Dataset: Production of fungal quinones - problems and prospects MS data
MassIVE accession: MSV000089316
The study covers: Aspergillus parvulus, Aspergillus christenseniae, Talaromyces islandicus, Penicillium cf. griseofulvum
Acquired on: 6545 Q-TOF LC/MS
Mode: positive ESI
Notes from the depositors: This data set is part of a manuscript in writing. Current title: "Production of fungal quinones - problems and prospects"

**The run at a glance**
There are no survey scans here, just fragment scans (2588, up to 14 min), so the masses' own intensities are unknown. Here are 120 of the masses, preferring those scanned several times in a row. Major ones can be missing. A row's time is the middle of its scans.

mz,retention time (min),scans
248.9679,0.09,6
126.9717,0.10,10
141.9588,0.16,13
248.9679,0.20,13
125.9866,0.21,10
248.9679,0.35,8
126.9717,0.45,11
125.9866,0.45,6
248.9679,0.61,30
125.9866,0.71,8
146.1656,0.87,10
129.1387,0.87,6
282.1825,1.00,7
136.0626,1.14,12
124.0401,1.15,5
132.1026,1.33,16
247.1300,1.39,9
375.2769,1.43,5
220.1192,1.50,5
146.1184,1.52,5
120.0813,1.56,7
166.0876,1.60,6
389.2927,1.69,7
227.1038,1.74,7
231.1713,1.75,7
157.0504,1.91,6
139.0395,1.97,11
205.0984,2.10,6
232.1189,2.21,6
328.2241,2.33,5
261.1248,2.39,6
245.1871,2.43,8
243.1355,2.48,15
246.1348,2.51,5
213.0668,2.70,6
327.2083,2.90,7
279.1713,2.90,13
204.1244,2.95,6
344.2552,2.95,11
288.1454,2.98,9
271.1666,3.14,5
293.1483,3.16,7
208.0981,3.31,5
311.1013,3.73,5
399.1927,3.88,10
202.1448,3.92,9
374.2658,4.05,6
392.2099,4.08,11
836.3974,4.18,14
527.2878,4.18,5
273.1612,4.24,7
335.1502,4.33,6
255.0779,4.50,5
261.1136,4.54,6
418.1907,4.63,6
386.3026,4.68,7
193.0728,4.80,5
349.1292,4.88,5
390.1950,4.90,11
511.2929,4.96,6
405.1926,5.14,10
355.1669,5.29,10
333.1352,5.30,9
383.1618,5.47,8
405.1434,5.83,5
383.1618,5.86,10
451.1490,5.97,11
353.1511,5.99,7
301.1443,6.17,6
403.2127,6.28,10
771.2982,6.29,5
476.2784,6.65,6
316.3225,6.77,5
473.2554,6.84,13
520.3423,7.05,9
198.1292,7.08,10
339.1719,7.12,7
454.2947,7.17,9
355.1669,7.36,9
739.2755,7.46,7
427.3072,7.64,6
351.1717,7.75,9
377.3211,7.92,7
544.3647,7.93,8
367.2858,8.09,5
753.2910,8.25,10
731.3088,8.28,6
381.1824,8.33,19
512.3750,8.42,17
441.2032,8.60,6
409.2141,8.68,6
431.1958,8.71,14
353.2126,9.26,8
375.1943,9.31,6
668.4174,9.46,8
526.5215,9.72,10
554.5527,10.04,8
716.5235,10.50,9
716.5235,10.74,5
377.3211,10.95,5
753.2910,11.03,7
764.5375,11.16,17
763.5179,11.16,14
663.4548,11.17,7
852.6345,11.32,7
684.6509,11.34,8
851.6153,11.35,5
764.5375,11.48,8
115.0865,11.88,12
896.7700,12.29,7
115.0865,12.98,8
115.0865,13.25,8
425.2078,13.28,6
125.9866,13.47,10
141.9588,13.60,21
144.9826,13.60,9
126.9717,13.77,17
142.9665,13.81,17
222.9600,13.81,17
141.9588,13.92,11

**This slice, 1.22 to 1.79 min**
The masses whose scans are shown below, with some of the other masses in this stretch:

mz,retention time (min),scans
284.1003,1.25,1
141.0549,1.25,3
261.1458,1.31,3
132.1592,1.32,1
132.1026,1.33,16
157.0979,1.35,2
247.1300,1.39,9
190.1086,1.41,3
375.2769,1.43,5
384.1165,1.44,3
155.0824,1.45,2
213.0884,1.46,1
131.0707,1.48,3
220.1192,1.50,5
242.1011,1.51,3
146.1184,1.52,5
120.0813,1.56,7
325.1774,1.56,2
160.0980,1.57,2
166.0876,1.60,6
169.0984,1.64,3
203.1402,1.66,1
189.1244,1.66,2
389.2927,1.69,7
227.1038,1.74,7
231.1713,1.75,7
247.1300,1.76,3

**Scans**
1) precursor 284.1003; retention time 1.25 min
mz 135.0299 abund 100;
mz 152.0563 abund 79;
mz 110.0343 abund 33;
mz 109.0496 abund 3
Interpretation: C10H14N5O5+; most likely C10H13N5O5 as [M+H]+. No structure assigned. Confidence 0.93. Class: Purine nucleosides.
Assigned peaks: 110.0343: C4H4N3O+ loss of C6H10N2O4 | 135.0299: C5H3N4O+ loss of C5H11NO4 | 152.0563: C5H6N5O+ loss of C5H8O4
Ranked candidates for C10H13N5O5 [M+H]+: Guanosine, Nc1nc2c(ncn2C2OC(CO)C(O)C2O)c(=O)[nH]1, p=40% | none of these, p=60%

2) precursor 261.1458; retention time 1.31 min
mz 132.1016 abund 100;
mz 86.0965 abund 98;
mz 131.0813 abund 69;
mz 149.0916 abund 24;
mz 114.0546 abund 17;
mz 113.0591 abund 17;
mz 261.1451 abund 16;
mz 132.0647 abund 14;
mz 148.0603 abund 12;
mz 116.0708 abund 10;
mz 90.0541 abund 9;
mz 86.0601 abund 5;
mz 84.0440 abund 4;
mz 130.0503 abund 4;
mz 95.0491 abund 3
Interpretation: C11H21N2O5+; most likely C11H20N2O5 as [M+H]+. No structure assigned. Confidence 0.99. Class: Carboxylic acids and derivatives.
Assigned peaks: 84.0440: C4H6NO+ loss of C7H15NO4 | 86.0601: C4H8NO+ loss of C7H13NO4 | 86.0965: C5H12N+ loss of C6H9NO5 | 90.0541: C3H8NO2+ loss of C8H13NO3 | 113.0591: C6H9O2+ loss of C5H12N2O3 | 114.0546: C5H8NO2+ loss of C6H13NO3 | 116.0708: C5H10NO2+ loss of C6H11NO3 | 130.0503: C5H8NO3+ loss of C6H13NO2 | 131.0813: C5H11N2O2+ loss of C6H10O3 | 132.0647: C5H10NO3+ loss of C6H11NO2 | 132.1016: C6H14NO2+ loss of C5H7NO3 | 148.0603: C5H10NO4+ loss of C6H11NO | 149.0916: C5H13N2O3+ loss of C6H8O2 | 261.1451: precursor
Ranked candidates for C11H20N2O5 [M+H]+: gamma-Glutamylleucine, CC(C)CC(NC(=O)CCC(N)C(=O)O)C(=O)O, p=26% | gamma-Glu-Ile, CCC(C)C(NC(=O)CCC(N)C(=O)O)C(=O)O, p=10% | none of these, p=64%

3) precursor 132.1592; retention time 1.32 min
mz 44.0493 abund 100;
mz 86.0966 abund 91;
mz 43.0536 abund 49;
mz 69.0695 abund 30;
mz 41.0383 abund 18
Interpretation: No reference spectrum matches. Formula: undetermined.

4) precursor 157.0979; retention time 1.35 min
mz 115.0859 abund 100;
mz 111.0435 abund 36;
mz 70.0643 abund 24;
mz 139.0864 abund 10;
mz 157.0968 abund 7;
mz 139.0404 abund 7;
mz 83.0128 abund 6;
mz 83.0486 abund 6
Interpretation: C7H13N2O2+; most likely C7H12N2O2 as [M+H]+. No structure assigned. Confidence 0.95.
Assigned peaks: 70.0643: C4H8N+ loss of C3H5NO2 | 83.0128: C4H3O2+ loss of C3H10N2 | 83.0486: C5H7O+ loss of C2H6N2O | 111.0435: C6H7O2+ loss of CH6N2 | 115.0859: C5H11N2O+ loss of C2H2O | 139.0864: C7H11N2O+ loss of H2O | 157.0968: precursor
Ranked candidates for C7H12N2O2 [M+H]+: CC(=O)NC1CCCNC1=O, p=27% | none of these, p=73%

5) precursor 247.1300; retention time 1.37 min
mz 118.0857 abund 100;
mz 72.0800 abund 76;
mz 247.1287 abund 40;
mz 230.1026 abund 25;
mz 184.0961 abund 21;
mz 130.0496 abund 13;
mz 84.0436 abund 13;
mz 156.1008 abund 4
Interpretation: Likely gamma-glutamylvaline, CC(C)C(NC(=O)CCC(N)C(=O)O)C(=O)O (C10H18N2O5, [M+H]+). Confidence 0.70. Class: Carboxylic acids and derivatives.
Assigned peaks: 72.0800: C4H10N+ valine immonium | 84.0436: C4H6NO+ loss of C6H13NO4 | 118.0857: C5H12NO2+ loss of C5H7NO3 | 130.0496: C5H8NO3+ loss of C5H11NO2 | 184.0961: C9H14NO3+ loss of CH5NO2 | 230.1026: C10H16NO5+ loss of NH3 | 247.1287: precursor
Ranked candidates for C10H18N2O5 [M+H]+: gamma-glutamylvaline, CC(C)C(NC(=O)CCC(N)C(=O)O)C(=O)O, p=70% | 2-amino-5-[[(1S)-1-carboxybutyl]amino]-5-oxopentanoic acid, CCCC(NC(=O)CCC(N)C(=O)O)C(=O)O, p=4% | none of these, p=26%

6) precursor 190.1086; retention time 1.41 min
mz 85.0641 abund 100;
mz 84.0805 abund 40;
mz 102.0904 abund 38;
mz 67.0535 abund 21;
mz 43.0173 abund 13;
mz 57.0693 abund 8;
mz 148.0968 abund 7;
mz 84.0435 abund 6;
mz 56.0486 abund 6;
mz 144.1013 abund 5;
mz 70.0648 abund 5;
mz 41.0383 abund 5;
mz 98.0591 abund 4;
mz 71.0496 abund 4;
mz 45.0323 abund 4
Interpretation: The ion is C8H16NO4+. Confidence 1.00.
Assigned peaks: 41.0383: C3H5+ loss of C5H11NO4 | 43.0173: C2H3O+ loss of C6H13NO3 | 56.0486: C3H6N+ loss of C5H10O4 | 57.0693: C4H9+ loss of C4H7NO4 | 67.0535: C5H7+ loss of C3H9NO4 | 70.0648: C4H8N+ loss of C4H8O4 | 71.0496: C4H7O+ loss of C4H9NO3 | 84.0435: C4H6NO+ loss of C4H10O3 | 84.0805: C5H10N+ loss of C3H6O4 | 85.0641: C5H9O+ loss of C3H7NO3 | 98.0591: C5H8NO+ loss of C3H8O3 | 102.0904: C5H12NO+ loss of C3H4O3 | 144.1013: C7H14NO2+ loss of CH2O2 | 148.0968: C6H14NO3+ loss of C2H2O

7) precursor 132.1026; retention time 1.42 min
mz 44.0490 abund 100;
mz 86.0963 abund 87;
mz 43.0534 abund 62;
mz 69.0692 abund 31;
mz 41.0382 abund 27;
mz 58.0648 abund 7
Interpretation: [M+H]+ of C6H13NO2; a weak lead is Isoleucine, CCC(C)C(N)C(=O)O or something close to it. Confidence 0.66. Class: Carboxylic acids and derivatives.
Assigned peaks: 41.0382: C3H5+ loss of C3H9NO2 | 43.0534: C3H7+ loss of C3H7NO2 | 44.0490: C2H6N+ loss of C4H8O2 | 58.0648: C3H8N+ loss of C3H6O2 | 69.0692: C5H9+ loss of CH5NO2 | 86.0963: C5H12N+ loss of CH2O2

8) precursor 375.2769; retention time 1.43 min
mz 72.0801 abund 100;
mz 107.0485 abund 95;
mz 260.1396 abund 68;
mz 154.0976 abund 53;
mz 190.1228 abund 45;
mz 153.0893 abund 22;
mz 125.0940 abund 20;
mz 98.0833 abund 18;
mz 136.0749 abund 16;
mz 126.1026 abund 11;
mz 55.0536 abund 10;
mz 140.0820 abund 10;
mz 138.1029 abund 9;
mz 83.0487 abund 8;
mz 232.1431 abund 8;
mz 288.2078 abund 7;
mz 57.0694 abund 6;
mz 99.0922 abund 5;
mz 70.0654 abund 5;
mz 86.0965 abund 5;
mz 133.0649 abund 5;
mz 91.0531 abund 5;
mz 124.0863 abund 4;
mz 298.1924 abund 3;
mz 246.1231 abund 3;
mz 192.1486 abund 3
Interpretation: Tentative composition C21H35N4O2+. A better scan would help confirm this. Confidence 0.71.
Assigned peaks: 55.0536: C4H7+ | 57.0694: C4H9+ | 70.0654: C4H8N+ | 72.0801: C4H10N+ | 83.0487: C5H7O+ | 86.0965: C5H12N+ | 91.0531: C7H7+ | 99.0922: C5H11N2+ | 107.0485: C7H7O+ | 124.0863: C6H10N3+ | 126.1026: C6H12N3+ | 133.0649: C9H9O+ | 136.0749: C8H10NO+ | 138.1029: C7H12N3+ | 140.0820: C6H10N3O+ | 153.0893: C7H11N3O+• | 154.0976: C7H12N3O+ | 190.1228: C12H16NO+ loss of C9H19N3O | 232.1431: C13H18N3O+ loss of C8H17NO | 260.1396: C14H18N3O2+ loss of C7H17N

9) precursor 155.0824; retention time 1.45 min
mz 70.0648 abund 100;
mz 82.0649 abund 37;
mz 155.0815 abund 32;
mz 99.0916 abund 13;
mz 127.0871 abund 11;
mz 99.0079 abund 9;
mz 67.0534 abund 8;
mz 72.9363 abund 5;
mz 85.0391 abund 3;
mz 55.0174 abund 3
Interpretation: [M+H]+ of C7H10N2O2; probably Cyclo-prolylglycine, O=C1NCC(=O)N2CCCC12 or a near isomer. Confidence 0.87. Class: Carboxylic acids and derivatives.
Assigned peaks: 67.0534: C5H7+ loss of C2H4N2O2 | 70.0648: C4H8N+ loss of C3H3NO2 | 82.0649: C5H8N+ loss of C2H3NO2 | 99.0916: C5H11N2+ loss of C2O2 | 127.0871: C6H11N2O+ loss of CO | 155.0815: precursor

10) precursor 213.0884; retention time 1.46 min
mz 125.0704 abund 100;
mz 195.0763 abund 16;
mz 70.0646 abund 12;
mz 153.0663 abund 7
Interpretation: [M+H]+ of C9H12N2O4; a weak lead is O=C(O)CC1NC(=O)C2CCCN2C1=O or something close to it. Confidence 0.56.
Assigned peaks: 70.0646: C4H8N+ loss of C5H5NO4 | 125.0704: C6H9N2O+ loss of C3H4O3 | 153.0663: C7H9N2O2+ loss of C2H4O2 | 195.0763: C9H11N2O3+ loss of H2O

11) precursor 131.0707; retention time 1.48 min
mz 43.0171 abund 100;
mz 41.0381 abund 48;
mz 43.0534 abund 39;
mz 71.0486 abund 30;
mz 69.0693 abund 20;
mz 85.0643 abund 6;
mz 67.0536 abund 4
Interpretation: [M+H]+, C6H10O3, CC1(O)CCOC(=O)C1, Mevalolactone [level 2]. Class: Lactones.
Assigned peaks: 41.0381: C3H5+ loss of C3H6O3 | 43.0171: C2H3O+ loss of C4H8O2 | 43.0534: C3H7+ loss of C3H4O3 | 67.0536: C5H7+ loss of CH2O2 + H2O | 69.0693: C5H9+ loss of CH2O3 | 71.0486: C4H7O+ loss of C2H4O2

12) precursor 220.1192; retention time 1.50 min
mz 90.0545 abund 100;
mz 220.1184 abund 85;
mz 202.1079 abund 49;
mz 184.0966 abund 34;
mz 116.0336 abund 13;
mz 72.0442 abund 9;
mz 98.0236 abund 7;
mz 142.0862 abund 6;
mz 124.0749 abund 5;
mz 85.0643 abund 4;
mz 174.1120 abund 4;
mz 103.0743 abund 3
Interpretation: Neutral formula C9H17NO5 ([M+H]+); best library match pantothenic acid, SMILES CC(C)(CO)C(O)C(=O)NCCC(=O)O. Isomers are not excluded. Belongs to Organooxygen compounds.
Assigned peaks: 72.0442: C3H6NO+ loss of C6H12O4 | 85.0643: C5H9O+ loss of C4H9NO4 | 90.0545: C3H8NO2+ loss of C6H10O3 | 98.0236: C4H4NO2+ | 103.0743: C5H11O2+ loss of C4H7NO3 | 116.0336: C4H6NO3+ loss of C5H12O2 | 124.0749: C7H10NO+ | 142.0862: C7H12NO2+ loss of C2H6O3 | 174.1120: C8H16NO3+ loss of CH2O2 | 184.0966: C9H14NO3+ loss of 2 H2O | 202.1079: C9H16NO4+ loss of H2O | 220.1184: precursor

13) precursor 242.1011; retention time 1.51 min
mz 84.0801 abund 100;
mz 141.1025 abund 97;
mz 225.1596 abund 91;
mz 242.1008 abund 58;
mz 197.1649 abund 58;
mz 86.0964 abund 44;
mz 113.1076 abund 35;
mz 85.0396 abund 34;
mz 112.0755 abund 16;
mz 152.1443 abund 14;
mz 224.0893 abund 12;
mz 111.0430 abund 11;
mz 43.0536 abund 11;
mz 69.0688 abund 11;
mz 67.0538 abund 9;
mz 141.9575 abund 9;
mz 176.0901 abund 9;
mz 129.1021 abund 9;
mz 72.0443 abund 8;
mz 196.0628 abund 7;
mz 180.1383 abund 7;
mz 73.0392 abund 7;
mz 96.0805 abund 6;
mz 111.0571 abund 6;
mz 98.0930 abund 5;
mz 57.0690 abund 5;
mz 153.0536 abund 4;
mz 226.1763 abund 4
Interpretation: Appears at about the same time as scan 12, and together they fit one molecule, C9H17NO5, as [M+H]+ there and [M+Na]+ here. So this ion is probably C9H17NNaO5+.

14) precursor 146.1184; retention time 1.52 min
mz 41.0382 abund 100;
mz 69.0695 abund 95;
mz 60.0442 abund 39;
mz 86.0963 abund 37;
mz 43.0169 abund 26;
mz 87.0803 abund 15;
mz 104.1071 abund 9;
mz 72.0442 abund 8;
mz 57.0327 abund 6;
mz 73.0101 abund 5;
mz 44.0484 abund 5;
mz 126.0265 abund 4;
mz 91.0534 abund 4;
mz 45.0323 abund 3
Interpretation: The ion is C7H16NO2+. Confidence 1.00.
Assigned peaks: 41.0382: C3H5+ loss of C4H11NO2 | 43.0169: C2H3O+ loss of C5H13NO | 44.0484: C2H6N+ loss of C5H10O2 | 57.0327: C3H5O+ loss of C4H11NO | 60.0442: C2H6NO+ loss of C5H10O | 69.0695: C5H9+ loss of C2H7NO2 | 72.0442: C3H6NO+ loss of C4H10O | 86.0963: C5H12N+ loss of C2H4O2 | 87.0803: C5H11O+ loss of C2H5NO | 104.1071: C5H14NO+ loss of C2H2O

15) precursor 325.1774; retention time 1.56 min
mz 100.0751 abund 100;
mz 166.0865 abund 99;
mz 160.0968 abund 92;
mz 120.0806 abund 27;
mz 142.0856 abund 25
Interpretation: C16H25N2O5+; most likely C16H25N2O5 as [M]+. No structure assigned. Confidence 0.90. Class: Carboxylic acids and derivatives. A better scan would help confirm this.
Assigned peaks: 100.0751: C5H10NO+ | 120.0806: C8H10N+ | 142.0856: C7H12NO2+ loss of C9H13NO3 | 160.0968: C7H14NO3+ loss of C9H11NO2 | 166.0865: C9H12NO2+ loss of C7H13NO3
Ranked candidates for C16H25N2O5 [M]+: C[N+](C)(C)CC(O)CC(=O)NC(Cc1ccc(O)cc1)C(=O)O (in silico), p=20% | none of these, p=80%

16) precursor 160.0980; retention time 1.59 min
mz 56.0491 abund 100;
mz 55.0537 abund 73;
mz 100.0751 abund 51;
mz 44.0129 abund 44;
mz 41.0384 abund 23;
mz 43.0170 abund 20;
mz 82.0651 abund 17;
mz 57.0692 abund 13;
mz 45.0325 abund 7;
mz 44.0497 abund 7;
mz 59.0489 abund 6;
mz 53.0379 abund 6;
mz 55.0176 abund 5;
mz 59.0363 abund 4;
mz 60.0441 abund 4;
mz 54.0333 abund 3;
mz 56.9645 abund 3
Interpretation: Likely C2:0 N-Acyl 5-aminovaleric acid, CC(=O)NCCCCC(=O)O (C7H13NO3, [M+H]+). Confidence 0.77. Class: Fatty Acyls.
Assigned peaks: 41.0384: C3H5+ loss of C4H9NO3 | 43.0170: C2H3O+ loss of C5H11NO2 | 44.0129: CH2NO+ loss of C6H12O2 | 44.0497: C2H6N+ loss of C5H8O3 | 45.0325: C2H5O+ loss of C5H9NO2 | 53.0379: C4H5+ loss of C3H9NO3 | 55.0176: C3H3O+ loss of C4H11NO2 | 55.0537: C4H7+ loss of C3H7NO3 | 56.0491: C3H6N+ loss of C4H8O3 | 57.0692: C4H9+ loss of C3H5NO3 | 59.0489: C3H7O+ loss of C4H7NO2 | 82.0651: C5H8N+ loss of C2H6O3 | 100.0751: C5H10NO+ loss of C2H4O2
Ranked candidates for C7H13NO3 [M+H]+: C2:0 N-Acyl 5-aminovaleric acid, CC(=O)NCCCCC(=O)O, p=77% | none of these, p=23%

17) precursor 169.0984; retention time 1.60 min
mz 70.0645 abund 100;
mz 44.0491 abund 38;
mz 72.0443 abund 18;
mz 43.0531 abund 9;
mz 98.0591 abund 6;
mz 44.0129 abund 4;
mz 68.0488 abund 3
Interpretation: Tentatively Cyclo(-Ala-Pro), CC1N=C(O)C2CCCN2C1=O (C8H12N2O2, [M+H]+). Confidence 0.66. Class: Carboxylic acids and derivatives.
Assigned peaks: 43.0531: C3H7+ loss of C5H6N2O2 | 44.0491: C2H6N+ loss of C6H7NO2 | 70.0645: C4H8N+ loss of C4H5NO2 | 72.0443: C3H6NO+ loss of C5H7NO | 98.0591: C5H8NO+ loss of C3H5NO
Ranked candidates for C8H12N2O2 [M+H]+: Cyclo(-Ala-Pro), CC1N=C(O)C2CCCN2C1=O, p=66% | none of these, p=34%

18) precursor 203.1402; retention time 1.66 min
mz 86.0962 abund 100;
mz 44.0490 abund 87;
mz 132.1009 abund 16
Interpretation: The ion is C9H19N2O3+. Confidence 1.00. Class: Carboxylic acids and derivatives.
Assigned peaks: 44.0490: C2H6N+ loss of C7H13NO3 | 86.0962: C5H12N+ loss of C4H7NO3 | 132.1009: C6H14NO2+ loss of C3H5NO

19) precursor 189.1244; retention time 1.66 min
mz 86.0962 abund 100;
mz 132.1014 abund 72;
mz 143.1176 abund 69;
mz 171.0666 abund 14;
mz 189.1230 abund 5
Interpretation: C8H17N2O3+; most likely C8H16N2O3 as [M+H]+. No structure assigned. Confidence 0.97. Class: Carboxylic acids and derivatives.
Assigned peaks: 86.0962: C5H12N+ loss of C3H5NO3 | 132.1014: C6H14NO2+ loss of C2H3NO | 143.1176: C7H15N2O+ loss of CH2O2 | 189.1230: precursor
Ranked candidates for C8H16N2O3 [M+H]+: Gly-Ile, CCC(C)C(NC(=O)CN)C(=O)O, p=15% | Gly-Leu, CC(C)CC(NC(=O)CN)C(=O)O, p=12% | none of these, p=73%

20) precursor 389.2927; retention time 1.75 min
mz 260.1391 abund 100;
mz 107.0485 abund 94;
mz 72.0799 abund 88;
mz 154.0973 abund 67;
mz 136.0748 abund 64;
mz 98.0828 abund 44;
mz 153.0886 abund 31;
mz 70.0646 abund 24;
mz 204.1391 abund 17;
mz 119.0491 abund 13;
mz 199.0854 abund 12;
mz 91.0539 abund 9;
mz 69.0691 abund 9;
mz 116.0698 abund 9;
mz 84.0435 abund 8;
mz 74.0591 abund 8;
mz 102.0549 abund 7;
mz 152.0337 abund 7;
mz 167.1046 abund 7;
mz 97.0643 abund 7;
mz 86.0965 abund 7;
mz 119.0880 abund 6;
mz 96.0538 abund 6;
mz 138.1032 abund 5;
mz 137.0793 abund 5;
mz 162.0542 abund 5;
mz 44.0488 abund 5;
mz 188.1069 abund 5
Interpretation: Tentative composition C22H37N4O2+. A better scan would help confirm this. Confidence 0.78.
Assigned peaks: 44.0488: C2H6N+ | 69.0691: C5H9+ | 70.0646: C4H8N+ | 72.0799: C4H10N+ | 74.0591: C3H8NO+ | 84.0435: C4H6NO+ | 86.0965: C5H12N+ | 91.0539: C7H7+ | 97.0643: C6H9O+ | 102.0549: C4H8NO2+ | 107.0485: C7H7O+ | 116.0698: C5H10NO2+ | 119.0491: C8H7O+ | 136.0748: C8H10NO+ | 153.0886: C7H11N3O+• | 154.0973: C7H12N3O+ | 162.0542: C9H8NO2+ | 188.1069: C12H14NO+ | 199.0854: C12H11N2O+ | 260.1391: C14H18N3O2+ loss of C8H19N

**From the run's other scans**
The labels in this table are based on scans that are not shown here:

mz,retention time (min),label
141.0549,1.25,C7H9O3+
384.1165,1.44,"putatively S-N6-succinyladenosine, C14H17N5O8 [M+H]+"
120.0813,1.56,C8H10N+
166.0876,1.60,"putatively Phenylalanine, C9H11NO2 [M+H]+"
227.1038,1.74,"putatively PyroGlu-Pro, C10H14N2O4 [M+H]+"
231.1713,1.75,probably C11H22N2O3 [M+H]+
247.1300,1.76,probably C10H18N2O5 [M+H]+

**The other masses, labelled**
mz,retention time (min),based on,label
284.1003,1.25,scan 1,probably C10H13N5O5 [M+H]+
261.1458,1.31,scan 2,probably C11H20N2O5 [M+H]+
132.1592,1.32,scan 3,unlabelled
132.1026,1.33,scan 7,"tentatively Isoleucine or an isomer, C6H13NO2 [M+H]+"
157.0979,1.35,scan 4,probably C7H12N2O2 [M+H]+
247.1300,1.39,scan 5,"likely gamma-glutamylvaline, C10H18N2O5 [M+H]+"
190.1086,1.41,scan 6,C8H16NO4+
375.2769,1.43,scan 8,tentatively C21H35N4O2+
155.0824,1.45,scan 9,"likely Cyclo-prolylglycine or an isomer, C7H10N2O2 [M+H]+"
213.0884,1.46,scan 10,"tentatively O=C(O)CC1NC(=O)C2CCCN2C1=O or an isomer, C9H12N2O4 [M+H]+"
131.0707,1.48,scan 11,"putatively Mevalolactone, C6H10O3 [M+H]+"
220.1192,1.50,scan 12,"putatively pantothenic acid, C9H17NO5 [M+H]+"
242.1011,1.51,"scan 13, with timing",probably [M+Na]+ of the molecule that gives 220.1192 (putatively pantothenic acid)
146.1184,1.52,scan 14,C7H16NO2+
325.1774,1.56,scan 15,probably C16H25N2O5 [M]+
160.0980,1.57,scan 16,"likely C2:0 N-Acyl 5-aminovaleric acid, C7H13NO3 [M+H]+"
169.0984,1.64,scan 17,"tentatively Cyclo(-Ala-Pro), C8H12N2O2 [M+H]+"
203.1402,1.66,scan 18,C9H19N2O3+
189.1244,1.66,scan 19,probably C8H16N2O3 [M+H]+
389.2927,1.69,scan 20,tentatively C22H37N4O2+

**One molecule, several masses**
- At 1.50 min, 2 masses probably come from one molecule, putatively pantothenic acid (C9H17NO5): 220.1192 [M+H]+ and 242.1011 [M+Na]+.